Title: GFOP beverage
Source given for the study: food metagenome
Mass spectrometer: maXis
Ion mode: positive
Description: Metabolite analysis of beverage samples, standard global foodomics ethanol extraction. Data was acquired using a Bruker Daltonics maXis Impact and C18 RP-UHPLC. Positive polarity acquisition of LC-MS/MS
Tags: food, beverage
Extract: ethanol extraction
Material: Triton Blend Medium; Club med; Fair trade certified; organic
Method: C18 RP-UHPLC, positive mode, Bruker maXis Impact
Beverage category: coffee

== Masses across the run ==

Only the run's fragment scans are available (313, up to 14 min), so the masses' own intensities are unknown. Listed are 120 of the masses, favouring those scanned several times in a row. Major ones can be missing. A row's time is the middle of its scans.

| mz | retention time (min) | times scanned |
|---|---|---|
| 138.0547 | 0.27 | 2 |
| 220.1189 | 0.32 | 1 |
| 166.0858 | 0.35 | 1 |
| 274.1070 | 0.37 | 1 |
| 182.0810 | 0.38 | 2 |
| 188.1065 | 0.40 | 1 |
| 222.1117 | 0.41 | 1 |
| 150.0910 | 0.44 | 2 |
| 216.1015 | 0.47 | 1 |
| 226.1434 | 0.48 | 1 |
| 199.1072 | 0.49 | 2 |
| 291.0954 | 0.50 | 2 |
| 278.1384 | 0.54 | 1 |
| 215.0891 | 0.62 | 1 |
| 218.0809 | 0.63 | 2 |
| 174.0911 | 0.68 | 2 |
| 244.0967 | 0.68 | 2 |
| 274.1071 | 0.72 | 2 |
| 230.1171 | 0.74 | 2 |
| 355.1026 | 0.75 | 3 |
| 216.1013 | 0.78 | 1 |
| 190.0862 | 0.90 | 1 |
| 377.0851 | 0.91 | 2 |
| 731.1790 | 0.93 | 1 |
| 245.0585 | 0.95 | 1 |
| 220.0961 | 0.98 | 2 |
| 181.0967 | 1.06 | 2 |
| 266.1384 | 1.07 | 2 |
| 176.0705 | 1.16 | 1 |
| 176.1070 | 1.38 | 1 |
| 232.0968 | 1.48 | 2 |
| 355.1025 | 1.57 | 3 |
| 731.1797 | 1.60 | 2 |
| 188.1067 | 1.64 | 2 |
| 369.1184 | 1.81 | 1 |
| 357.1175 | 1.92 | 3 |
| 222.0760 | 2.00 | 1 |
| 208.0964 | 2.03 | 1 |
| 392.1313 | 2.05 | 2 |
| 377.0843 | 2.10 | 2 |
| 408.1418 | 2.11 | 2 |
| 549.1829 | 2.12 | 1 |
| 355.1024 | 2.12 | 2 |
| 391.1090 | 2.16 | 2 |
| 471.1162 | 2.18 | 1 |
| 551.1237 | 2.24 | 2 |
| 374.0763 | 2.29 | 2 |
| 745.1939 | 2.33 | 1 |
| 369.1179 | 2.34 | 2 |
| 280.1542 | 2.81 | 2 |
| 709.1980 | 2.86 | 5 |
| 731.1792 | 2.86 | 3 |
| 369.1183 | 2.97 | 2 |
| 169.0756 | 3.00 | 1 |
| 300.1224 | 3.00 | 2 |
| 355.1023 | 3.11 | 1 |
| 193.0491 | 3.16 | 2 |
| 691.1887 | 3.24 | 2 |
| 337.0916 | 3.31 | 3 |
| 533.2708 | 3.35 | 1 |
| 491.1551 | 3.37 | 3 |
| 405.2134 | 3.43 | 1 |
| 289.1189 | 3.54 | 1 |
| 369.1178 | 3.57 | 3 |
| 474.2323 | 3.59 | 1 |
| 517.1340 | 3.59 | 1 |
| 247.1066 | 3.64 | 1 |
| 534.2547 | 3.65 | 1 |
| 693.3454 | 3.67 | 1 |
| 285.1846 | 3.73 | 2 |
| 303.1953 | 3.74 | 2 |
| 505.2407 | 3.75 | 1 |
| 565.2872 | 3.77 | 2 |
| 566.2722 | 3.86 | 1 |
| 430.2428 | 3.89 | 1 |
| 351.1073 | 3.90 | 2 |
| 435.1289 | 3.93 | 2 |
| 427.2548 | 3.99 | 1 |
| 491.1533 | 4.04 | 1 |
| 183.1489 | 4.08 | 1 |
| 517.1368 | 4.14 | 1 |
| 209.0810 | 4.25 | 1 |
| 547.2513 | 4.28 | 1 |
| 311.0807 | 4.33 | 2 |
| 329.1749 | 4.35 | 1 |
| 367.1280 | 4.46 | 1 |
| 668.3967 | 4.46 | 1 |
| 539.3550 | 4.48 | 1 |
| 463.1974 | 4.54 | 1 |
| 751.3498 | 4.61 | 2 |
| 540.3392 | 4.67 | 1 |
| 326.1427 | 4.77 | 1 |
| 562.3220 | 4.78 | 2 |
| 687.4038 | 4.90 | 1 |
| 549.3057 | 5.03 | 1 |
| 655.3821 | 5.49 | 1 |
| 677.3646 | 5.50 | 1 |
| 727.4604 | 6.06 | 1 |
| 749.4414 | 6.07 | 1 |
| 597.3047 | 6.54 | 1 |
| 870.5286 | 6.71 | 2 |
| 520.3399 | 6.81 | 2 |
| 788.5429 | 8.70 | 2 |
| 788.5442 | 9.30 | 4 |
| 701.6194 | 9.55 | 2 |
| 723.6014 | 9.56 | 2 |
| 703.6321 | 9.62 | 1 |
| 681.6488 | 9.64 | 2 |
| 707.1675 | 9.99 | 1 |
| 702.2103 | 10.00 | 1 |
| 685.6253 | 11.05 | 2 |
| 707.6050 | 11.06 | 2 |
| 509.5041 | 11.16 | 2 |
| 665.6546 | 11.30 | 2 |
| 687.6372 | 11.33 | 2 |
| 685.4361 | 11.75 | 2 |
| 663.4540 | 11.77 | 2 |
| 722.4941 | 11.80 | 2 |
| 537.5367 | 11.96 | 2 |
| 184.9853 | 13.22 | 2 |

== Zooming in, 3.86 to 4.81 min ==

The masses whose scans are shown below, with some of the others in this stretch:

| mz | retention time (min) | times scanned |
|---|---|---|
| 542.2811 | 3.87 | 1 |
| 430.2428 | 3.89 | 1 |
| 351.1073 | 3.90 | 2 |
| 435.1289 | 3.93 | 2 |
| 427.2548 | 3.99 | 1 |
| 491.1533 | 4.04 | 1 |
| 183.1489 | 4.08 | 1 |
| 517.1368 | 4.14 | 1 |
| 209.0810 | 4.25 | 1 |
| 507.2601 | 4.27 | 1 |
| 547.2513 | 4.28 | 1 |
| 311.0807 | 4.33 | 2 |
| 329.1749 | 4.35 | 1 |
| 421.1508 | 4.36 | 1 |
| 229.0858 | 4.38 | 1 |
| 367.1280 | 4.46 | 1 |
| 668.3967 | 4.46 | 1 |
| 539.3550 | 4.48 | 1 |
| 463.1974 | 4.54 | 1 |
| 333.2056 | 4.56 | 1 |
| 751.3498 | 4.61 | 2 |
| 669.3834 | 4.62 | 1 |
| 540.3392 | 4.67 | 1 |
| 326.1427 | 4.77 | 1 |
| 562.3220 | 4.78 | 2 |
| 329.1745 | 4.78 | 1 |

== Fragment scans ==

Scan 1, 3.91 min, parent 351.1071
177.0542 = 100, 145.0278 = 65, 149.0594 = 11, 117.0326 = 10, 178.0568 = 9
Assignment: The ion is C17H19O8+. (p = 1.00). Class: Cinnamic acids and derivatives.
Peak assignments: 117.0326 C8H5O+; 145.0278 C9H5O2+; 149.0594 C9H9O2+; 177.0542 C10H9O3+

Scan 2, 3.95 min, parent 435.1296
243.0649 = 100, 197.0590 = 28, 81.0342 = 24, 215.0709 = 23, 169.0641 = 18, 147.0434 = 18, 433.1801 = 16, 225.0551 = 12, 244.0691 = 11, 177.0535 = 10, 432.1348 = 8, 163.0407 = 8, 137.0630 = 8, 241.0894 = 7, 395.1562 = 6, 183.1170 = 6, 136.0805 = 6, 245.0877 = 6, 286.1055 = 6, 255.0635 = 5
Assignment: Tentative composition C21H23O10+. (p = 0.56).
Peak assignments: 81.0342 C5H5O+; 147.0434 C9H7O2+; 169.0641 C12H9O+; 177.0535 C10H9O3+; 183.1170 C14H15+; 197.0590 C13H9O2+; 215.0709 C13H11O3+; 225.0551 C14H9O3+; 243.0649 C14H11O4+; 255.0635 C15H11O4+

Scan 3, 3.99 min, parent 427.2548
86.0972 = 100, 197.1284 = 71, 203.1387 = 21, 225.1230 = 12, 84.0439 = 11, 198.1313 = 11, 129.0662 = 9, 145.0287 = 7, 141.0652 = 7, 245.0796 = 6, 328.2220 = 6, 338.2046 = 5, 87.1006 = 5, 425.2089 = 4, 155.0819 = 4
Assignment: C20H35N4O6+; most likely C20H34N4O6 as [M+H]+. No structure assigned. (p = 0.80).
Structure candidates for C20H34N4O6 [M+H]+, most likely first: CC(C)CC(NC(=O)C(CC(C)C)NC(=O)C1CCC(=O)N1)C(=O)NC(C)C(=O)O (in silico) 7%; CCC(C)C(NC(=O)C1CCC(=O)N1)C(=O)NC(C(=O)NC(C)C(=O)O)C(C)CC (in silico) 5%; CCC(C)C(NC(=O)C1CCC(=O)N1)C(=O)NC(CC(C)C)C(=O)NC(C)C(=O)O (in silico) 3%; not listed 85%
Peak assignments: 84.0439 C4H6NO+; 86.0972 C5H12N+; 129.0662 C5H9N2O2+; 141.0652 C6H9N2O2+; 145.0287 C9H5O2+; 155.0819 C7H11N2O2+; 197.1284 C10H17N2O2+; 203.1387 C9H19N2O3+; 225.1230 C11H17N2O3+; 328.2220 C16H30N3O4+ (loss of C4H5NO2)

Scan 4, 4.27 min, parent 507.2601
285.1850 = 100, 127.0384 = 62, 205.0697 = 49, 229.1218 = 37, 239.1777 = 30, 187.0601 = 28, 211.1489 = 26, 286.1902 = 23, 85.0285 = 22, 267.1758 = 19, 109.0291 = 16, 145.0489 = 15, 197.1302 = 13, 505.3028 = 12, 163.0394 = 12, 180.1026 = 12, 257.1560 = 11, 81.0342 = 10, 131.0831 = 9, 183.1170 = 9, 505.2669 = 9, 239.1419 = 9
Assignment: C27H39O9+; most likely C27H38O9 as [M+H]+. No structure assigned. (p = 0.73).
Peak assignments: 81.0342 C5H5O+; 85.0285 C4H5O2+; 109.0291 C6H5O2+; 127.0384 C6H7O3+; 145.0489 C6H9O4+; 163.0394 C9H7O3+; 183.1170 C14H15+; 187.0601 C8H11O5+; 205.0697 C8H13O6+; 211.1489 C16H19+; 229.1218 C15H17O2+; 239.1419 C17H19O+; 239.1777 C18H23+; 285.1850 C19H25O2+

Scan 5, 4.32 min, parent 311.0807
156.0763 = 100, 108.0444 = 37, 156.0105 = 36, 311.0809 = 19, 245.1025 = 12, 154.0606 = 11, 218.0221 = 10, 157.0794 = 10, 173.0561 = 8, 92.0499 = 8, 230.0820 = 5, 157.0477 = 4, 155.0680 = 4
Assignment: Likely Sulfadimethoxine, COc1cc(NS(=O)(=O)c2ccc(N)cc2)nc(OC)n1 (C12H14N4O4S, [M+H]+). (p = 0.79). Class: Benzene and substituted derivatives.
Structure candidates for C12H14N4O4S [M+H]+, most likely first: Sulfadimethoxine, COc1cc(NS(=O)(=O)c2ccc(N)cc2)nc(OC)n1 79%; sulphamoprine, COc1cc(OC)nc(NS(=O)(=O)c2ccc(N)cc2)n1 9%; Sulfadoxine, COc1ncnc(NS(=O)(=O)c2ccc(N)cc2)c1OC 5%; not listed 7%
Peak assignments: 92.0499 C6H6N+ (*c1ccc(N)cc1); 108.0444 C6H6NO+; 154.0606 C6H8N3O2+ (*Nc1cc(OC)nc(OC)n1); 156.0105 C6H6NO2S+ (*S(=O)(=O)c1ccc(N)cc1); 156.0763 C6H10N3O2+ (*Nc1cc(OC)nc(OC)n1); 173.0561 C6H9N2O4+; 218.0221 C6H8N3O4S+ (*S(=O)(=O)Nc1cc(OC)nc(OC)n1); 245.1025 C12H13N4O2+ (loss of H2O2S); 311.0809 precursor

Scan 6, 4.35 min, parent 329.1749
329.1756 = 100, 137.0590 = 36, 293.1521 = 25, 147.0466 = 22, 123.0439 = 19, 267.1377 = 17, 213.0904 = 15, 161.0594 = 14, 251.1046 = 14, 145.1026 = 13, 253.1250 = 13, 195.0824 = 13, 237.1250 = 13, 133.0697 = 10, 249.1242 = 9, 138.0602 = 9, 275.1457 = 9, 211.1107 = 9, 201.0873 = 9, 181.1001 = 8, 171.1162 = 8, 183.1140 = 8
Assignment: Tentative composition C20H25O4+. This spectrum alone may not be enough to confirm it.

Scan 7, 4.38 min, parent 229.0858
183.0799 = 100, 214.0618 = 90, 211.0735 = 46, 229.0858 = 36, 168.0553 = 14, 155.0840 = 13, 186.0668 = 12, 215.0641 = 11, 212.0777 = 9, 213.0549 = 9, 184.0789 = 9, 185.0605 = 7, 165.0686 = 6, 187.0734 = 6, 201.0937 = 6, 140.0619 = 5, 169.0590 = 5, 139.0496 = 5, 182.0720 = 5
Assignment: Tentative composition C14H13O3+. This spectrum alone may not be enough to confirm it. (p = 0.62).
Structure candidates for C14H12O3 [M+H]+, most likely first: Pannarol, Cc1cc(O)c2c(c1)oc1cc(O)cc(C)c12 15%; 3,7-dimethyldibenzofuran-1,9-diol, Cc1cc(O)c2c(c1)oc1cc(C)cc(O)c12 3%; 3,7-dihydroxy-1,9-dimethyldibenzofuran, Cc1cc(O)cc2oc3cc(O)cc(C)c3c12 3%; 9-methylfluorene-2,7,9-triol, CC1(O)c2cc(O)ccc2-c2ccc(O)cc21 3%; not listed 76%
Peak assignments: 165.0686 C13H9+ (loss of CH2O2 + H2O); 183.0799 C13H11O+ (loss of CH2O2); 186.0668 C12H10O2+•; 213.0549 C13H9O3+ (loss of CH4); 214.0618 C13H10O3+•; 229.0858 precursor

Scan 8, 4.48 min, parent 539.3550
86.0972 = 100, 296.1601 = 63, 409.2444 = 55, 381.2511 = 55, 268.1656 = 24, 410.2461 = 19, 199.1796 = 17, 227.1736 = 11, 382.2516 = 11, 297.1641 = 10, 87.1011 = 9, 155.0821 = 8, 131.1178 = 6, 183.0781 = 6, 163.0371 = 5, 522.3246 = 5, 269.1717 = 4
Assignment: Low-mass fragments fit 131.1178 C6H15N2O+, 86.0972 C5H12N+. Often a marker: 86.0972 (leucine or isoleucine immonium); isomers are possible. Tentative formulas, best first: C26H47N6O6+ 0.10.

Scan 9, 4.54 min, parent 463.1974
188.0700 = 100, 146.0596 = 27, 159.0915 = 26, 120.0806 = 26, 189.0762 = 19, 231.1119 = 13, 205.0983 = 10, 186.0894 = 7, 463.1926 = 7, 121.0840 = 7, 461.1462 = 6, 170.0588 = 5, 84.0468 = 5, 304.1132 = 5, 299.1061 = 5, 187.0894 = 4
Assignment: C25H27N4O5+; most likely C25H26N4O5 as [M+H]+. No structure assigned. (p = 0.90). Class: Carboxylic acids and derivatives.
Structure candidates for C25H26N4O5 [M+H]+, most likely first: O=C1CCC(C(=O)NC(Cc2ccccc2)C(=O)NC(Cc2c[nH]c3ccccc23)C(=O)O)N1 (in silico) 18%; O=C(CCC1NC(=O)C(Cc2ccccc2)NC1=O)NC(Cc1c[nH]c2ccccc12)C(=O)O 10%; not listed 72%
Peak assignments: 120.0806 C8H10N+; 146.0596 C9H8NO+; 159.0915 C10H11N2+; 170.0588 C11H8NO+; 188.0700 C11H10NO2+; 231.1119 C13H15N2O2+; 299.1061 C21H15O2+; 304.1132 C23H14N+; 463.1926 precursor

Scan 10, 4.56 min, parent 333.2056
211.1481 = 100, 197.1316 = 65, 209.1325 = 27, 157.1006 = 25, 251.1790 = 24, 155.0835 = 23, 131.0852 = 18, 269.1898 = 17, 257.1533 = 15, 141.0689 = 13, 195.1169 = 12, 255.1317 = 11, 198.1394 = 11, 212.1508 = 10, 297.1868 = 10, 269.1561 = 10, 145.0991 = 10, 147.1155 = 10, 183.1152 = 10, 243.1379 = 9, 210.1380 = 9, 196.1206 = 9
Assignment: C20H29O4+; most likely C20H28O4 as [M+H]+. No structure assigned. (p = 0.77).
Structure candidates for C20H28O4 [M+H]+, most likely first: CC(C)(O)c1ccc2c(c1)C(O)CC1C(C)(C(=O)O)CCCC21C 14%; CC12CCC3C(C(C(=O)O)C=C4CC(O)CCC43C)C1CCC2=O 4%; not listed 82%
Peak assignments: 131.0852 C10H11+; 141.0689 C11H9+; 157.1006 C12H13+; 197.1316 C15H17+; 198.1394 C15H18+•; 211.1481 C16H19+; 243.1379 C16H19O2+ (loss of C4H10O2); 251.1790 C19H23+; 257.1533 C17H21O2+ (loss of C3H8O2); 269.1898 C19H25O+ (loss of CH2O2 + H2O)

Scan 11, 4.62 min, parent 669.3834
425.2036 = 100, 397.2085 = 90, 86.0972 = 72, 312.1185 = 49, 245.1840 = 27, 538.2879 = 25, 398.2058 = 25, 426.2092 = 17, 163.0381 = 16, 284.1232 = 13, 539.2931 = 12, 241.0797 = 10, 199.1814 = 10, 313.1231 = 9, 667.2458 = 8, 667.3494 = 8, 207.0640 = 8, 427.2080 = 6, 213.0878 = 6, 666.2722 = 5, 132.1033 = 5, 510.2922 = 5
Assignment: C31H53N6O10+; most likely C31H52N6O10 as [M+H]+. No structure assigned. (p = 0.78).
Peak assignments: 86.0972 C5H12N+; 163.0381 C9H7O3+; 207.0640 C11H11O4+; 284.1232 C12H18N3O5+; 312.1185 C13H18N3O6+; 397.2085 C18H29N4O6+

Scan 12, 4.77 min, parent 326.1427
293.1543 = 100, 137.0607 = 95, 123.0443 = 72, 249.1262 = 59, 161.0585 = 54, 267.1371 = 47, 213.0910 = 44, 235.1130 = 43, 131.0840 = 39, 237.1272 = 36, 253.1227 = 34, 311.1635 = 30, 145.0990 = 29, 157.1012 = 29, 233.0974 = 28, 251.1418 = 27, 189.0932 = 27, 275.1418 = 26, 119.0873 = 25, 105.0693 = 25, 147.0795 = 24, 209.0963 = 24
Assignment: Low-mass fragments fit 157.1012 C12H13+, 123.0443 C7H7O2+, 105.0693 C8H9+.

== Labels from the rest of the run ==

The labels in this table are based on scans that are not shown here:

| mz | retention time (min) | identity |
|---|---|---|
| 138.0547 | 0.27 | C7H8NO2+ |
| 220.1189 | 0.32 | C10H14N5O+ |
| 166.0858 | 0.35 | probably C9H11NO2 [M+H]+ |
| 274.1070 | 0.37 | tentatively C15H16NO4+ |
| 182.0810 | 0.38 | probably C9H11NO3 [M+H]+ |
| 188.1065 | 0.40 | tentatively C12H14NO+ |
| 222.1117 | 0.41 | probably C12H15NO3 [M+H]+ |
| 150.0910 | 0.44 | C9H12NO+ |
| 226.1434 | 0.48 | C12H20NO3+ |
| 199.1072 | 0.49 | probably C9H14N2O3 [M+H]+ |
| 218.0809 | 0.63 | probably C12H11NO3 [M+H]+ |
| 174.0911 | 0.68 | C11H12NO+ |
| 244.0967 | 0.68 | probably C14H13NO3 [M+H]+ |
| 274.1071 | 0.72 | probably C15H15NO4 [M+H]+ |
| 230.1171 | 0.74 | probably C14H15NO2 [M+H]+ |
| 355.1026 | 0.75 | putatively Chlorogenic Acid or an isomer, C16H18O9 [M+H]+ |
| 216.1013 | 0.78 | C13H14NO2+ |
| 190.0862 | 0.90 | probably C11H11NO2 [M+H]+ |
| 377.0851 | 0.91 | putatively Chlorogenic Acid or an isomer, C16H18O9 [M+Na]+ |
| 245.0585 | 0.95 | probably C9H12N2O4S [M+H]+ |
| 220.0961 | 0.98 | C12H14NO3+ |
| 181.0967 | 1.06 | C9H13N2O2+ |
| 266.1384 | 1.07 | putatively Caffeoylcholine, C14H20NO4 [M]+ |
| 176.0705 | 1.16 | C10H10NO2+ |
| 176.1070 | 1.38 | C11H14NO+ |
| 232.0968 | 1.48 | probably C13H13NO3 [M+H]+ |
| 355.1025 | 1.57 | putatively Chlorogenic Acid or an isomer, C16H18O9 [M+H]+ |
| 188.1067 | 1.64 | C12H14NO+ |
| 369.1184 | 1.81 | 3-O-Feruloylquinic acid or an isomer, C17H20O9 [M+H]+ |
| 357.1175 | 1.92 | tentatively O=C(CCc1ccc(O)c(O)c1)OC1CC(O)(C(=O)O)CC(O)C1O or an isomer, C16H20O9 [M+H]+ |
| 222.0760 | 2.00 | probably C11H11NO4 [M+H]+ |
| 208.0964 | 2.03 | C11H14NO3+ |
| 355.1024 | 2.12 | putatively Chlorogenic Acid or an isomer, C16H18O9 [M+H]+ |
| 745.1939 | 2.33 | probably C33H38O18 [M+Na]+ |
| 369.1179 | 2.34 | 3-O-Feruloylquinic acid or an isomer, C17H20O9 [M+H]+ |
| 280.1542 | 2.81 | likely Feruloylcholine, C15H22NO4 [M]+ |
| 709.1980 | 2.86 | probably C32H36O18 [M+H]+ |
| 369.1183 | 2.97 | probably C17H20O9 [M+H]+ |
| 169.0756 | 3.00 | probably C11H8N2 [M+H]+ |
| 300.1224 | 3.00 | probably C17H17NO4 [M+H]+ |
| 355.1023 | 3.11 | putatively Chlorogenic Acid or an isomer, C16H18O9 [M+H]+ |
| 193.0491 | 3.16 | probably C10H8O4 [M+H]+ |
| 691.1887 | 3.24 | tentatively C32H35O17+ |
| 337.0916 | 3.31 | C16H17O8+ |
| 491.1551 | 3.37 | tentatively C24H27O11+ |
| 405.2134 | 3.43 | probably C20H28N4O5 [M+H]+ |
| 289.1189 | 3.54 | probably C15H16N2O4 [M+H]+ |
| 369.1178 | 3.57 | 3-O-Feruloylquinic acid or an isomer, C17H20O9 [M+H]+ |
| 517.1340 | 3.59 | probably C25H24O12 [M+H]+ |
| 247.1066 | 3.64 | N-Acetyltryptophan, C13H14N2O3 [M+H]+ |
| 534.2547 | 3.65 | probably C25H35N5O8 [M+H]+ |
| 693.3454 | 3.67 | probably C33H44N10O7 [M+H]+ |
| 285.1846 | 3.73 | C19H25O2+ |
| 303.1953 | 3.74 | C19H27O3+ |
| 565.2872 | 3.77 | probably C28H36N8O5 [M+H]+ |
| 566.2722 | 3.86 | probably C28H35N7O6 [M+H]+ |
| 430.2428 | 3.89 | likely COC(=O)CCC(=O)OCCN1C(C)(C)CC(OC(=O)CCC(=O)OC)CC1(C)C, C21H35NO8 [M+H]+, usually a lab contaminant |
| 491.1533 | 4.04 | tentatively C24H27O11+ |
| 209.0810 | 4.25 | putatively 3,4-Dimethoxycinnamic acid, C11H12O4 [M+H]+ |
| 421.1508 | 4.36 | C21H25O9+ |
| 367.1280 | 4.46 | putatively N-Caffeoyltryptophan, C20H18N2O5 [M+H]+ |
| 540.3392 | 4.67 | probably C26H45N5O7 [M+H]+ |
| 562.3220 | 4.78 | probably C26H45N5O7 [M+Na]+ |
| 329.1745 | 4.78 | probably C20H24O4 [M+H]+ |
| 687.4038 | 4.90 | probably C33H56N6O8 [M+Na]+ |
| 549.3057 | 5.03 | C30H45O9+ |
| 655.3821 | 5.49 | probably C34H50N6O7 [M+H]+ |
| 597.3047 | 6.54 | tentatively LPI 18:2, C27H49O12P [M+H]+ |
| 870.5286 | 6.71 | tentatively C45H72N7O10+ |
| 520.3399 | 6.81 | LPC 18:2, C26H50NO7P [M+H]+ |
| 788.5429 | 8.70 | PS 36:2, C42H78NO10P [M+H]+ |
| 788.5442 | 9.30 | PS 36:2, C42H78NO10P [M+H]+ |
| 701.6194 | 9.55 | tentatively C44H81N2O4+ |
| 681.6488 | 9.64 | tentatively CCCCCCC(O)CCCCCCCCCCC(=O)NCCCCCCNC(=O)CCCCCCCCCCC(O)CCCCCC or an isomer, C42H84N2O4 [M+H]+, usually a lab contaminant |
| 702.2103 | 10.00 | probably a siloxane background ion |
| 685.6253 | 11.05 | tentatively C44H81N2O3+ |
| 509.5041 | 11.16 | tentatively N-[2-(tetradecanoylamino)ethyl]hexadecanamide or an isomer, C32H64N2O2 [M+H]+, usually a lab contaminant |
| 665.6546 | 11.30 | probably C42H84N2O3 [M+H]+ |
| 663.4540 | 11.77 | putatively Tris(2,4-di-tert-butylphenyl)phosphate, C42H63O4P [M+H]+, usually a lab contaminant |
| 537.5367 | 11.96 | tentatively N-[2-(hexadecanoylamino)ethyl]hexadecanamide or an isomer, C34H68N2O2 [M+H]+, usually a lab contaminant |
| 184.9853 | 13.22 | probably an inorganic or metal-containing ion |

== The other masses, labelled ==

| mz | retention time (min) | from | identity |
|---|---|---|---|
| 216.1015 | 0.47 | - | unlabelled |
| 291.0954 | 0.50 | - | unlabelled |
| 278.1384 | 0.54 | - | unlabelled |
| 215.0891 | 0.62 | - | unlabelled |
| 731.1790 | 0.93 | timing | probably [2M+Na]+ of the molecule that gives 377.0851 (putatively Chlorogenic Acid or an isomer) |
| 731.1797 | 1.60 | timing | probably [2M+Na]+ of the molecule that gives 355.1025 (putatively Chlorogenic Acid or an isomer) |
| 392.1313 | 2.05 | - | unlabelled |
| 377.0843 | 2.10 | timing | probably [M+Na]+ of the molecule that gives 355.1024 (putatively Chlorogenic Acid or an isomer) |
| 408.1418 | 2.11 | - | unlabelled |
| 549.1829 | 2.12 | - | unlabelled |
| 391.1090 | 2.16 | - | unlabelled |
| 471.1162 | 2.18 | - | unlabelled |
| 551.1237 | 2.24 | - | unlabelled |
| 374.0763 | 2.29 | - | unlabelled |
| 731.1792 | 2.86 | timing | probably [M+Na]+ of the molecule that gives 709.1980 (C32H36O18) |
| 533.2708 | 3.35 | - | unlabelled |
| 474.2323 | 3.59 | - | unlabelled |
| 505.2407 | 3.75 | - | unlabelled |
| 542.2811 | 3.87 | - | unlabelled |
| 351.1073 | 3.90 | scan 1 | C17H19O8+ |
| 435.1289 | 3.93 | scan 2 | tentatively C21H23O10+ |
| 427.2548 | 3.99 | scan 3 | probably C20H34N4O6 [M+H]+ |
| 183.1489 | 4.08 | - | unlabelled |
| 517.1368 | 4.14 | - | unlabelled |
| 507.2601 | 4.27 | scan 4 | probably C27H38O9 [M+H]+ |
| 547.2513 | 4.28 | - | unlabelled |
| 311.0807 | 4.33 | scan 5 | likely Sulfadimethoxine, C12H14N4O4S [M+H]+, often an added standard |
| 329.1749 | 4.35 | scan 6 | tentatively C20H25O4+ |
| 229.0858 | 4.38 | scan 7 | tentatively C14H13O3+ |
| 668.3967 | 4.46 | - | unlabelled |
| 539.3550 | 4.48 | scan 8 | unlabelled |
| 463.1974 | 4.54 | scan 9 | probably C25H26N4O5 [M+H]+ |
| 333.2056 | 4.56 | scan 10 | probably C20H28O4 [M+H]+ |
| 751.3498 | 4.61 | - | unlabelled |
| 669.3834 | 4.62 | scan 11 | probably C31H52N6O10 [M+H]+ |
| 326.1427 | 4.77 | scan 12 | unlabelled |
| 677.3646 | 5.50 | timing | probably [M+Na]+ of the molecule that gives 655.3821 (C34H50N6O7) |
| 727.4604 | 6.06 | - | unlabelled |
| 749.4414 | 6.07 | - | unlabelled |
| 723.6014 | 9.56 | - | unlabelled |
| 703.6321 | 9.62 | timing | probably [M+Na]+ of the molecule that gives 681.6488 (C42H84N2O4), usually a lab contaminant |
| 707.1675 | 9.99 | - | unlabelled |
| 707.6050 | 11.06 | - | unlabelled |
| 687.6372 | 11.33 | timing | probably [M+Na]+ of the molecule that gives 665.6546 (C42H84N2O3) |
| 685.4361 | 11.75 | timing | probably [M+Na]+ of the molecule that gives 663.4540 (putatively Tris(2,4-di-tert-butylphenyl)phosphate), usually a lab contaminant |
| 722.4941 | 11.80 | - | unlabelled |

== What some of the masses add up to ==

- At 0.91 min, 2 masses probably come from one molecule, putatively Chlorogenic Acid or an isomer (C16H18O9): 377.0851 [M+Na]+ and 731.1790 [2M+Na]+.
- At 1.57 min, 2 masses probably come from one molecule, putatively Chlorogenic Acid or an isomer (C16H18O9): 355.1025 [M+H]+ and 731.1797 [2M+Na]+.
- At 2.12 min, 2 masses probably come from one molecule, putatively Chlorogenic Acid or an isomer (C16H18O9): 355.1024 [M+H]+ and 377.0843 [M+Na]+.
- At 2.86 min, 2 masses probably come from one molecule, C32H36O18: 709.1980 [M+H]+ and 731.1792 [M+Na]+.
- At 5.49 min, 2 masses probably come from one molecule, C34H50N6O7: 655.3821 [M+H]+ and 677.3646 [M+Na]+.
- At 9.64 min, 2 masses probably come from one molecule, tentatively CCCCCCC(O)CCCCCCCCCCC(=O)NCCCCCCNC(=O)CCCCCCCCCCC(O)CCCCCC or an isomer (C42H84N2O4), usually a lab contaminant: 681.6488 [M+H]+ and 703.6321 [M+Na]+.
- At 11.30 min, 2 masses probably come from one molecule, C42H84N2O3: 665.6546 [M+H]+ and 687.6372 [M+Na]+.
- At 11.77 min, 2 masses probably come from one molecule, putatively Tris(2,4-di-tert-butylphenyl)phosphate (C42H63O4P), usually a lab contaminant: 663.4540 [M+H]+ and 685.4361 [M+Na]+.